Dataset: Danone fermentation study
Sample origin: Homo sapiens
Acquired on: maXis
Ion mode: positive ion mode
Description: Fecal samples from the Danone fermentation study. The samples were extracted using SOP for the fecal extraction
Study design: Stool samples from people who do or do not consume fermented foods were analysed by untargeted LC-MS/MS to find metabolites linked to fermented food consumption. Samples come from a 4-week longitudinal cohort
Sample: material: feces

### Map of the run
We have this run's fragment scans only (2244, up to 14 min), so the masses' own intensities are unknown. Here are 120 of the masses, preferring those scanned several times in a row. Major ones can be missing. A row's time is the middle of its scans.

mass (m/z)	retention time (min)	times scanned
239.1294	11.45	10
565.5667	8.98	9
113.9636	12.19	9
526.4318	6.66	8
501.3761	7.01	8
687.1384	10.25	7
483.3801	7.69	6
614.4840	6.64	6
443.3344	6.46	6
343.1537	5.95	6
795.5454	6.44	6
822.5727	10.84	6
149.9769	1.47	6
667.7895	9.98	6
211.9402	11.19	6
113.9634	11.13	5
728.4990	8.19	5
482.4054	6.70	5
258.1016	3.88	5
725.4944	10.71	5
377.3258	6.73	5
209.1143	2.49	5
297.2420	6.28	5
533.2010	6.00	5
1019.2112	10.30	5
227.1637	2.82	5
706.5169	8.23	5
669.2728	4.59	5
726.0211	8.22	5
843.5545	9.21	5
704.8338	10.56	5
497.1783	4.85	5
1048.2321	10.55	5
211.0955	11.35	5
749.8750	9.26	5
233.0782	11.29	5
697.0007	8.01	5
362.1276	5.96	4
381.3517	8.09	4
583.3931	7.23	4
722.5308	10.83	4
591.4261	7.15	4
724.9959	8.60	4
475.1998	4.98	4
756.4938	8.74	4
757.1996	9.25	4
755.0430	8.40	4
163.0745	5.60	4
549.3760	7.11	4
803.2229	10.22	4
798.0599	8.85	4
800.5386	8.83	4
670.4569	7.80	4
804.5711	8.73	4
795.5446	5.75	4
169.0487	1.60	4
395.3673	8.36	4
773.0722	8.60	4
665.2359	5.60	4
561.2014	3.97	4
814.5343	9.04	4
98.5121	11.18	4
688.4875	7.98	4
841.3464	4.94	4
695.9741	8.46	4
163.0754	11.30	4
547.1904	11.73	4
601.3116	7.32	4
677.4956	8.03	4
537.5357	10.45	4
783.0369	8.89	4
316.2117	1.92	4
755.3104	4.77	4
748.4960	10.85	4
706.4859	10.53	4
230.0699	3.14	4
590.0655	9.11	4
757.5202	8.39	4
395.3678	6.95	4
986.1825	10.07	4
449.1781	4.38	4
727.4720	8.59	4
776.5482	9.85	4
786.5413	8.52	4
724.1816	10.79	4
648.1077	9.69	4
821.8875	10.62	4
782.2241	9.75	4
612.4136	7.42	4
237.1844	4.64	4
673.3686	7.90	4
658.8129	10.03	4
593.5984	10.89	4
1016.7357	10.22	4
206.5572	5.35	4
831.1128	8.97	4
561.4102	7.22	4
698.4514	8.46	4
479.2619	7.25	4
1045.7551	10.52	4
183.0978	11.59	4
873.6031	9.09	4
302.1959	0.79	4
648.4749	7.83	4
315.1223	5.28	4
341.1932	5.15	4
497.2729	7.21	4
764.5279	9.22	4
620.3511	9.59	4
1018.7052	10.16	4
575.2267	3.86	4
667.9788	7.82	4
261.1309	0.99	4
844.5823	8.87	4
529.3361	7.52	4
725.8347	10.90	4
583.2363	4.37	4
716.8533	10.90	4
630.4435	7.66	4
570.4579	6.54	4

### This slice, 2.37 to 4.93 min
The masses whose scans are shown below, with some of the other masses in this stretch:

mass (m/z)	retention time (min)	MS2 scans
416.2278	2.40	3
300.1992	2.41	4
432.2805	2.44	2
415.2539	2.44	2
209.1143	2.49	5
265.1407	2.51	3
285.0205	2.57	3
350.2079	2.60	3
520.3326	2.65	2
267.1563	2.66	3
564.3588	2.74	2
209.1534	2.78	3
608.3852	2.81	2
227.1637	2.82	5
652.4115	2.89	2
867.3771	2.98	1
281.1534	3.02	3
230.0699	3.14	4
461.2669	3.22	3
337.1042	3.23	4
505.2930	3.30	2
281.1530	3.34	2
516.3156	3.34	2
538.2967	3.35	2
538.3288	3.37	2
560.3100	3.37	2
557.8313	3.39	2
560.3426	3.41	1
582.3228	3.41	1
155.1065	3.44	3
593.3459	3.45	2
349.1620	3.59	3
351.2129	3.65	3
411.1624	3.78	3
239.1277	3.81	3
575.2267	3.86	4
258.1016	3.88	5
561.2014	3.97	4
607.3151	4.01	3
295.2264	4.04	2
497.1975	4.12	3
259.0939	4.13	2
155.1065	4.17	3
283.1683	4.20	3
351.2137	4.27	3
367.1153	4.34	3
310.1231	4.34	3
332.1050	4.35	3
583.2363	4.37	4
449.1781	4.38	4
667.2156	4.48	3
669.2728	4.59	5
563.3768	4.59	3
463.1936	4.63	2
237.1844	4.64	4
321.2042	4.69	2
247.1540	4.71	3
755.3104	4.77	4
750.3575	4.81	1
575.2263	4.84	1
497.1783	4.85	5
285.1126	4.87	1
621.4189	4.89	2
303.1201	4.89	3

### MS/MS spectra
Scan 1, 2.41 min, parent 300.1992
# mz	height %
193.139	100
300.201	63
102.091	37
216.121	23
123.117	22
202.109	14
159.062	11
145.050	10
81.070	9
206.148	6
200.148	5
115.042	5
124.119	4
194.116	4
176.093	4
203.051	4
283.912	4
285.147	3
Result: Fragments with one fitting formula: 123.117 C9H15+, 102.091 C5H12NO+, 81.070 C6H9+.

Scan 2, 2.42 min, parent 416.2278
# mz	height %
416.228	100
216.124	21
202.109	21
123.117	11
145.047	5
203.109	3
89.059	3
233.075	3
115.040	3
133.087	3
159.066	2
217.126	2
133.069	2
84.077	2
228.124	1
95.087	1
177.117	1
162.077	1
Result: Composition C20H34NO8+; not identified further. This scan alone may not settle the call.

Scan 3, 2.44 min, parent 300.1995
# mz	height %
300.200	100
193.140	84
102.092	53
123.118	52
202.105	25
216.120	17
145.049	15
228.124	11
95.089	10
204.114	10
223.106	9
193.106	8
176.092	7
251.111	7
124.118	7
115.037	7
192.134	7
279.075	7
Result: Fragments with one fitting formula: 102.092 C5H12NO+.

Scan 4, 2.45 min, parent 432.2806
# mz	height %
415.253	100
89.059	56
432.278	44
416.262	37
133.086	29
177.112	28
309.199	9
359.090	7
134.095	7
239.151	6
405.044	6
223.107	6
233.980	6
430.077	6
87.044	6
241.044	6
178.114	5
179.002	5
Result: [M+NH4]+ of C18H38O10; best candidate, uncertain: Nonaethylene glycol, OCCOCCOCCOCCOCCOCCOCCOCCOCCO. This ion alone may not settle the call. (p = 0.54).
Peak formulas, by exact mass: m/z 87.044 C4H7O2+; m/z 89.059 C4H9O2+; m/z 133.086 C6H13O3+; m/z 177.112 C8H17O4+; m/z 415.253 C18H39O10+; m/z 432.278 precursor

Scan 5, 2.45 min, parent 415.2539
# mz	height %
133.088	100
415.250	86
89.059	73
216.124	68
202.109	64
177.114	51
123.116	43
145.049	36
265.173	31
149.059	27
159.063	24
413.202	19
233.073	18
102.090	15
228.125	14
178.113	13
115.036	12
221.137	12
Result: Comes out with scan 4, and the two masses fit one molecule, C18H38O10, as [M+NH4]+ there and [M+H]+ here. Without that clue: Fragments with one fitting formula: 123.116 C9H15+, 89.059 C4H9O2+. Commonly read as 89.059 (polyethylene glycol unit), though other structures fit.

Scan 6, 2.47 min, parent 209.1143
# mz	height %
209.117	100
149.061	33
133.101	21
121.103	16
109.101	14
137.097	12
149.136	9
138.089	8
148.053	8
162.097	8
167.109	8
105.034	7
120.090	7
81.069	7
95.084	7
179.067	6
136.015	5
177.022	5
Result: Fragments with one fitting formula: 109.101 C8H13+, 95.084 C7H11+, 81.069 C6H9+.

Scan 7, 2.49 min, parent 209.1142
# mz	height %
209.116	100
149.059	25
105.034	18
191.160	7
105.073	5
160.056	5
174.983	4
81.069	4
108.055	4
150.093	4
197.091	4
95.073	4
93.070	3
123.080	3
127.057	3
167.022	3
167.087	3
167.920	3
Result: Fragments with one fitting formula: 108.055 C5H6N3+, 81.069 C6H9+.

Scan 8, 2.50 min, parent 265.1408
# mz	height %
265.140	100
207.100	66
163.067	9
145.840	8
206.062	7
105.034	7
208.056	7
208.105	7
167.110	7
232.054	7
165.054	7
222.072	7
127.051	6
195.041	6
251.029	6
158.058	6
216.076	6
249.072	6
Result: Best ion formula, uncertain: C13H22NaO4+. (p = 0.62).
Peak formulas, by exact mass: m/z 105.034 C7H5O+; m/z 207.100 C10H16NaO3+; m/z 265.140 precursor

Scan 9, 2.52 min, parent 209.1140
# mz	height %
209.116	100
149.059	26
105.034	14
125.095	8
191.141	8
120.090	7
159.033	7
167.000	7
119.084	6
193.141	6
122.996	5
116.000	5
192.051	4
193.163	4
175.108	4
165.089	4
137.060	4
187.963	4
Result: Unassigned.

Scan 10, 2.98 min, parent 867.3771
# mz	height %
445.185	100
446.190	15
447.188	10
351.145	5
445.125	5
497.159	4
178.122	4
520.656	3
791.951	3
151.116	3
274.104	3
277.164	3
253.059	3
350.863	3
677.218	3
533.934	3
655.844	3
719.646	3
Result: Best ion formula, uncertain: C44H60NaO16+. This ion alone may not settle the call. (p = 0.75).
Peak formulas, by exact mass: m/z 351.145 C18H23O7+; m/z 497.159 C28H26NaO7+

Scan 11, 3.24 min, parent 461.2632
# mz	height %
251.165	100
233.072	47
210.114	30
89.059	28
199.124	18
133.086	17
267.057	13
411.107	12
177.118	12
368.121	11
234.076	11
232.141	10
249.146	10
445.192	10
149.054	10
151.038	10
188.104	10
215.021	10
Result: Best ion formula, uncertain: C25H37N2O6+. This scan alone may not settle the call. (p = 0.78).
Peak formulas, by exact mass: m/z 151.038 C8H7O3+; m/z 199.124 C13H15N2+; m/z 251.165 C15H23O3+

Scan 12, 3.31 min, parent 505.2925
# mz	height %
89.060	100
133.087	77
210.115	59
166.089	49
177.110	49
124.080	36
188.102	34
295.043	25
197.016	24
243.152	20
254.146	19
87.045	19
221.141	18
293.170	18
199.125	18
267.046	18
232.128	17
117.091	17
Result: Fragments with one fitting formula: 133.087 C6H13O3+, 89.060 C4H9O2+. Commonly read as 133.087 (polyethylene glycol unit), 89.060 (polyethylene glycol unit), though other structures fit.

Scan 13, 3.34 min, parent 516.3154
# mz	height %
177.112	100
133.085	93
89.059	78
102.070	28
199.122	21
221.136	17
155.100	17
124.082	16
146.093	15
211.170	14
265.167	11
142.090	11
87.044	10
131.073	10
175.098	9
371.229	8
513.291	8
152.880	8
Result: Best ion formula, uncertain: C26H46NO9+. This scan alone may not settle the call. (p = 0.86).
Peak formulas, by exact mass: m/z 87.044 C4H7O2+; m/z 89.059 C4H9O2+; m/z 133.085 C6H13O3+; m/z 177.112 C8H17O4+; m/z 265.167 C15H23NO3+•

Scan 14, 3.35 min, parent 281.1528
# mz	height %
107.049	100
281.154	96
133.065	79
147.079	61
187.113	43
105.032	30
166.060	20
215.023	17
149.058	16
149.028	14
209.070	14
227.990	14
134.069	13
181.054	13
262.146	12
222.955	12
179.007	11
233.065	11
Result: Composition C19H21O2+; not identified further.

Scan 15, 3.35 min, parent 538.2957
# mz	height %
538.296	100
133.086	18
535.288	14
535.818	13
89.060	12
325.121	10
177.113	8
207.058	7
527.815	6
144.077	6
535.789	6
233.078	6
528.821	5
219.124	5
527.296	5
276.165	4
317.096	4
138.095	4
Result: Best ion formula, uncertain: C26H45NNaO9+. This ion alone may not settle the call.

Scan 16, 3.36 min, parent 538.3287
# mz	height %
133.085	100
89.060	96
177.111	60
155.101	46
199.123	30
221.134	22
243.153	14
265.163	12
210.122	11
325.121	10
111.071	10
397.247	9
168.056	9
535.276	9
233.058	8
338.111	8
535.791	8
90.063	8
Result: Fragments with one fitting formula: 89.060 C4H9O2+. Commonly read as 89.060 (polyethylene glycol unit), though other structures fit.

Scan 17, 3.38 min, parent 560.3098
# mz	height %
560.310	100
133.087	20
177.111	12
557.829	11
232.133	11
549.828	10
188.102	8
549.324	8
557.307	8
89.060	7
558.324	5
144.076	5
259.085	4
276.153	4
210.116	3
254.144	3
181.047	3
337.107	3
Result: Fragments with one fitting formula: 144.076 C5H10N3O2+, 133.087 C6H13O3+, 89.060 C4H9O2+. Commonly read as 133.087 (polyethylene glycol unit), 89.060 (polyethylene glycol unit), though other structures fit.

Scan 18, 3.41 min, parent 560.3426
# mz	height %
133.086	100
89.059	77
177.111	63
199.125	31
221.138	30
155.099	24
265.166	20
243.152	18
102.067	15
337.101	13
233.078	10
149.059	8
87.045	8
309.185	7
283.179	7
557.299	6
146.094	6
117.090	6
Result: Best ion formula, uncertain: C28H50NO10+. This scan alone may not settle the call. (p = 0.80).
Peak formulas, by exact mass: m/z 89.059 C4H9O2+; m/z 117.090 C6H13O2+; m/z 133.086 C6H13O3+; m/z 149.059 C9H9O2+; m/z 177.111 C8H17O4+; m/z 221.138 C10H21O5+; m/z 265.166 C12H25O6+; m/z 337.101 C12H19NO10+•

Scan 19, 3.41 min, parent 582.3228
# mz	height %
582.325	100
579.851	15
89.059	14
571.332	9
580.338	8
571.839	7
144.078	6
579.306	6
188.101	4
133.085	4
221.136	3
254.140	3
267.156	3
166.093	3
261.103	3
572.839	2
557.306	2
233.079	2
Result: Best ion formula, uncertain: C28H49NNaO10+. This ion alone may not settle the call.

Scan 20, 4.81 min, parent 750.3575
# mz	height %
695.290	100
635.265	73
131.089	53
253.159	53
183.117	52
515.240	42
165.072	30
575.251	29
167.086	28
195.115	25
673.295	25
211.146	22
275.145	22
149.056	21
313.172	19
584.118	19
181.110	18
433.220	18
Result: Best ion formula, uncertain: C34H56NO17+. This ion alone may not settle the call.

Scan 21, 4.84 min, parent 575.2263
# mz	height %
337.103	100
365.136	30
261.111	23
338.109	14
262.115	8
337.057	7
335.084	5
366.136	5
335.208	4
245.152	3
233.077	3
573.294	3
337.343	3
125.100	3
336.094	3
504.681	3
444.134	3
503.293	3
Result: Ion C31H36NaO9+, likely [M+Na]+ of C31H36O9; structure open. (p = 0.75).
Peak formulas, by exact mass: m/z 261.111 C15H17O4+; m/z 337.103 C18H18NaO5+

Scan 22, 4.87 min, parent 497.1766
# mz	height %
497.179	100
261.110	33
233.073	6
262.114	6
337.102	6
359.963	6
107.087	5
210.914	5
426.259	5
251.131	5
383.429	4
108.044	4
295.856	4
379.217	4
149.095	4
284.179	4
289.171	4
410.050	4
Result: Best ion formula, uncertain: C25H30NaO9+. This scan alone may not settle the call.

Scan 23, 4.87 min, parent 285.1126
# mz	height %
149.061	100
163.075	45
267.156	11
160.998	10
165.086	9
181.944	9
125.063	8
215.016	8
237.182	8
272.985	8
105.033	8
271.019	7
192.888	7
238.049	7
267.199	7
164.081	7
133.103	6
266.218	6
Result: Best ion formula, uncertain: C17H17O4+. Much of the strong signal is not assigned to this ion.

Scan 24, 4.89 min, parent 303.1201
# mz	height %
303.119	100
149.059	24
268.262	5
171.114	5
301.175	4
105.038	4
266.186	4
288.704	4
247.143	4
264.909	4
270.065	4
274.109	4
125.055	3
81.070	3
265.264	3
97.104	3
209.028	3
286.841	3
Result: Composition C15H20NaO5+; not identified further.

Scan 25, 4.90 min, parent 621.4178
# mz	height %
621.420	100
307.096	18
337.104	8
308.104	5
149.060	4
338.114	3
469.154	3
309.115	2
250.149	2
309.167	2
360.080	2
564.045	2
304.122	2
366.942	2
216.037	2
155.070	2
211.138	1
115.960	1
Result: Composition C30H62NaO11+; not identified further. This ion alone may not settle the call.

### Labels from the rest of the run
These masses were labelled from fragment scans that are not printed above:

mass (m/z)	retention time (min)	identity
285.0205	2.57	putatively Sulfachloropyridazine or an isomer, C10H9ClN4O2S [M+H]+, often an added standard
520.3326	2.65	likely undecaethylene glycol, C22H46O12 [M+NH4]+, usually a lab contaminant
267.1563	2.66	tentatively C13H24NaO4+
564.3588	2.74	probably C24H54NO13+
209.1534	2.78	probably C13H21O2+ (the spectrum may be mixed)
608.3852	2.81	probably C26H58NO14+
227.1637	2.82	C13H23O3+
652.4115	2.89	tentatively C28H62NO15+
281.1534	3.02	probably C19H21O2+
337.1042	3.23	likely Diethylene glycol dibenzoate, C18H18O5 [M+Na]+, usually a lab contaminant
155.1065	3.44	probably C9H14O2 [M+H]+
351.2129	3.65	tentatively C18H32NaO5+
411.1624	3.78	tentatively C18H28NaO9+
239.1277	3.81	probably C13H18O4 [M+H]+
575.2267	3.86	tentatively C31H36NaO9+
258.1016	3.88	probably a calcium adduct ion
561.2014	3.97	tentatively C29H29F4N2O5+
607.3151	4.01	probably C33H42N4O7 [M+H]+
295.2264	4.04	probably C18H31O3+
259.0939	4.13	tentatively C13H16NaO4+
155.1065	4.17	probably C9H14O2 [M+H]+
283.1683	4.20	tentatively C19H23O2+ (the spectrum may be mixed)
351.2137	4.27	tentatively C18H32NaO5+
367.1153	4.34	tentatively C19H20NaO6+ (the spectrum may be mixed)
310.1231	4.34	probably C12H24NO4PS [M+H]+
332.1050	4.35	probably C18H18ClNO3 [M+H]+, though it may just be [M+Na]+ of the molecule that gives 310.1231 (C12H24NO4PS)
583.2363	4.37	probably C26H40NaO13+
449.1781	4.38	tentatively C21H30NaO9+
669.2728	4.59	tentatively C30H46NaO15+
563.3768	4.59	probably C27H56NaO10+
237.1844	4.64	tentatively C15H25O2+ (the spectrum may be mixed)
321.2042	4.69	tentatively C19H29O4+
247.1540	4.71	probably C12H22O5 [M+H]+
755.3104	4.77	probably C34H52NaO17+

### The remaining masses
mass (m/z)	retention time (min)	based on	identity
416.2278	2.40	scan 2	probably C20H34NO8+
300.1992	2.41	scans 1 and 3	unknown
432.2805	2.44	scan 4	tentatively Nonaethylene glycol, C18H38O10 [M+NH4]+, usually a lab contaminant
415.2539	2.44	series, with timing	probably [M+H]+ of the molecule that gives 432.2805 (tentatively Nonaethylene glycol), usually a lab contaminant
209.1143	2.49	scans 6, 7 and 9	unknown
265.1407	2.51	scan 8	tentatively C13H22NaO4+
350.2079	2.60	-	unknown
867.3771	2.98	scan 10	tentatively C44H60NaO16+
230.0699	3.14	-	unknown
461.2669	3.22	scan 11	tentatively C25H37N2O6+
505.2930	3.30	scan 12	unknown
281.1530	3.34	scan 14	probably C19H21O2+
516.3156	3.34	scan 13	tentatively C26H46NO9+, in a PEG-type series, so probably a contaminant
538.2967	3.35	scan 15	tentatively C26H45NNaO9+, in a PEG-type series, so probably a contaminant
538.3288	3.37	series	likely a PEG-type polymer or detergent, one of a series 44.026 Da apart in neutral mass
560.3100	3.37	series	likely a PEG-type polymer or detergent, one of a series 44.026 Da apart in neutral mass
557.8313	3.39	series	likely a PEG-type polymer or detergent, one of a series 44.026 Da apart in neutral mass
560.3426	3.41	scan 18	tentatively C28H50NO10+, in a PEG-type series, so probably a contaminant
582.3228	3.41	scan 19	tentatively C28H49NNaO10+, in a PEG-type series, so probably a contaminant
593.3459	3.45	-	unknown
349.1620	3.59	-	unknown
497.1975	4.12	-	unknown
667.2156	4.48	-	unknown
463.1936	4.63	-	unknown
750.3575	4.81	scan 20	tentatively C34H56NO17+
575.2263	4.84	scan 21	probably C31H36O9 [M+Na]+
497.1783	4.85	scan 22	tentatively C25H30NaO9+
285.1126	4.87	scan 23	tentatively C17H17O4+ (the spectrum may be mixed)
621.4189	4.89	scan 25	probably C30H62NaO11+
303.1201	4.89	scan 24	probably C15H20NaO5+

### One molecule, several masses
- At 2.44 min, 2 masses probably come from one molecule, tentatively Nonaethylene glycol (C18H38O10), usually a lab contaminant: 432.2805 [M+NH4]+ and 415.2539 [M+H]+.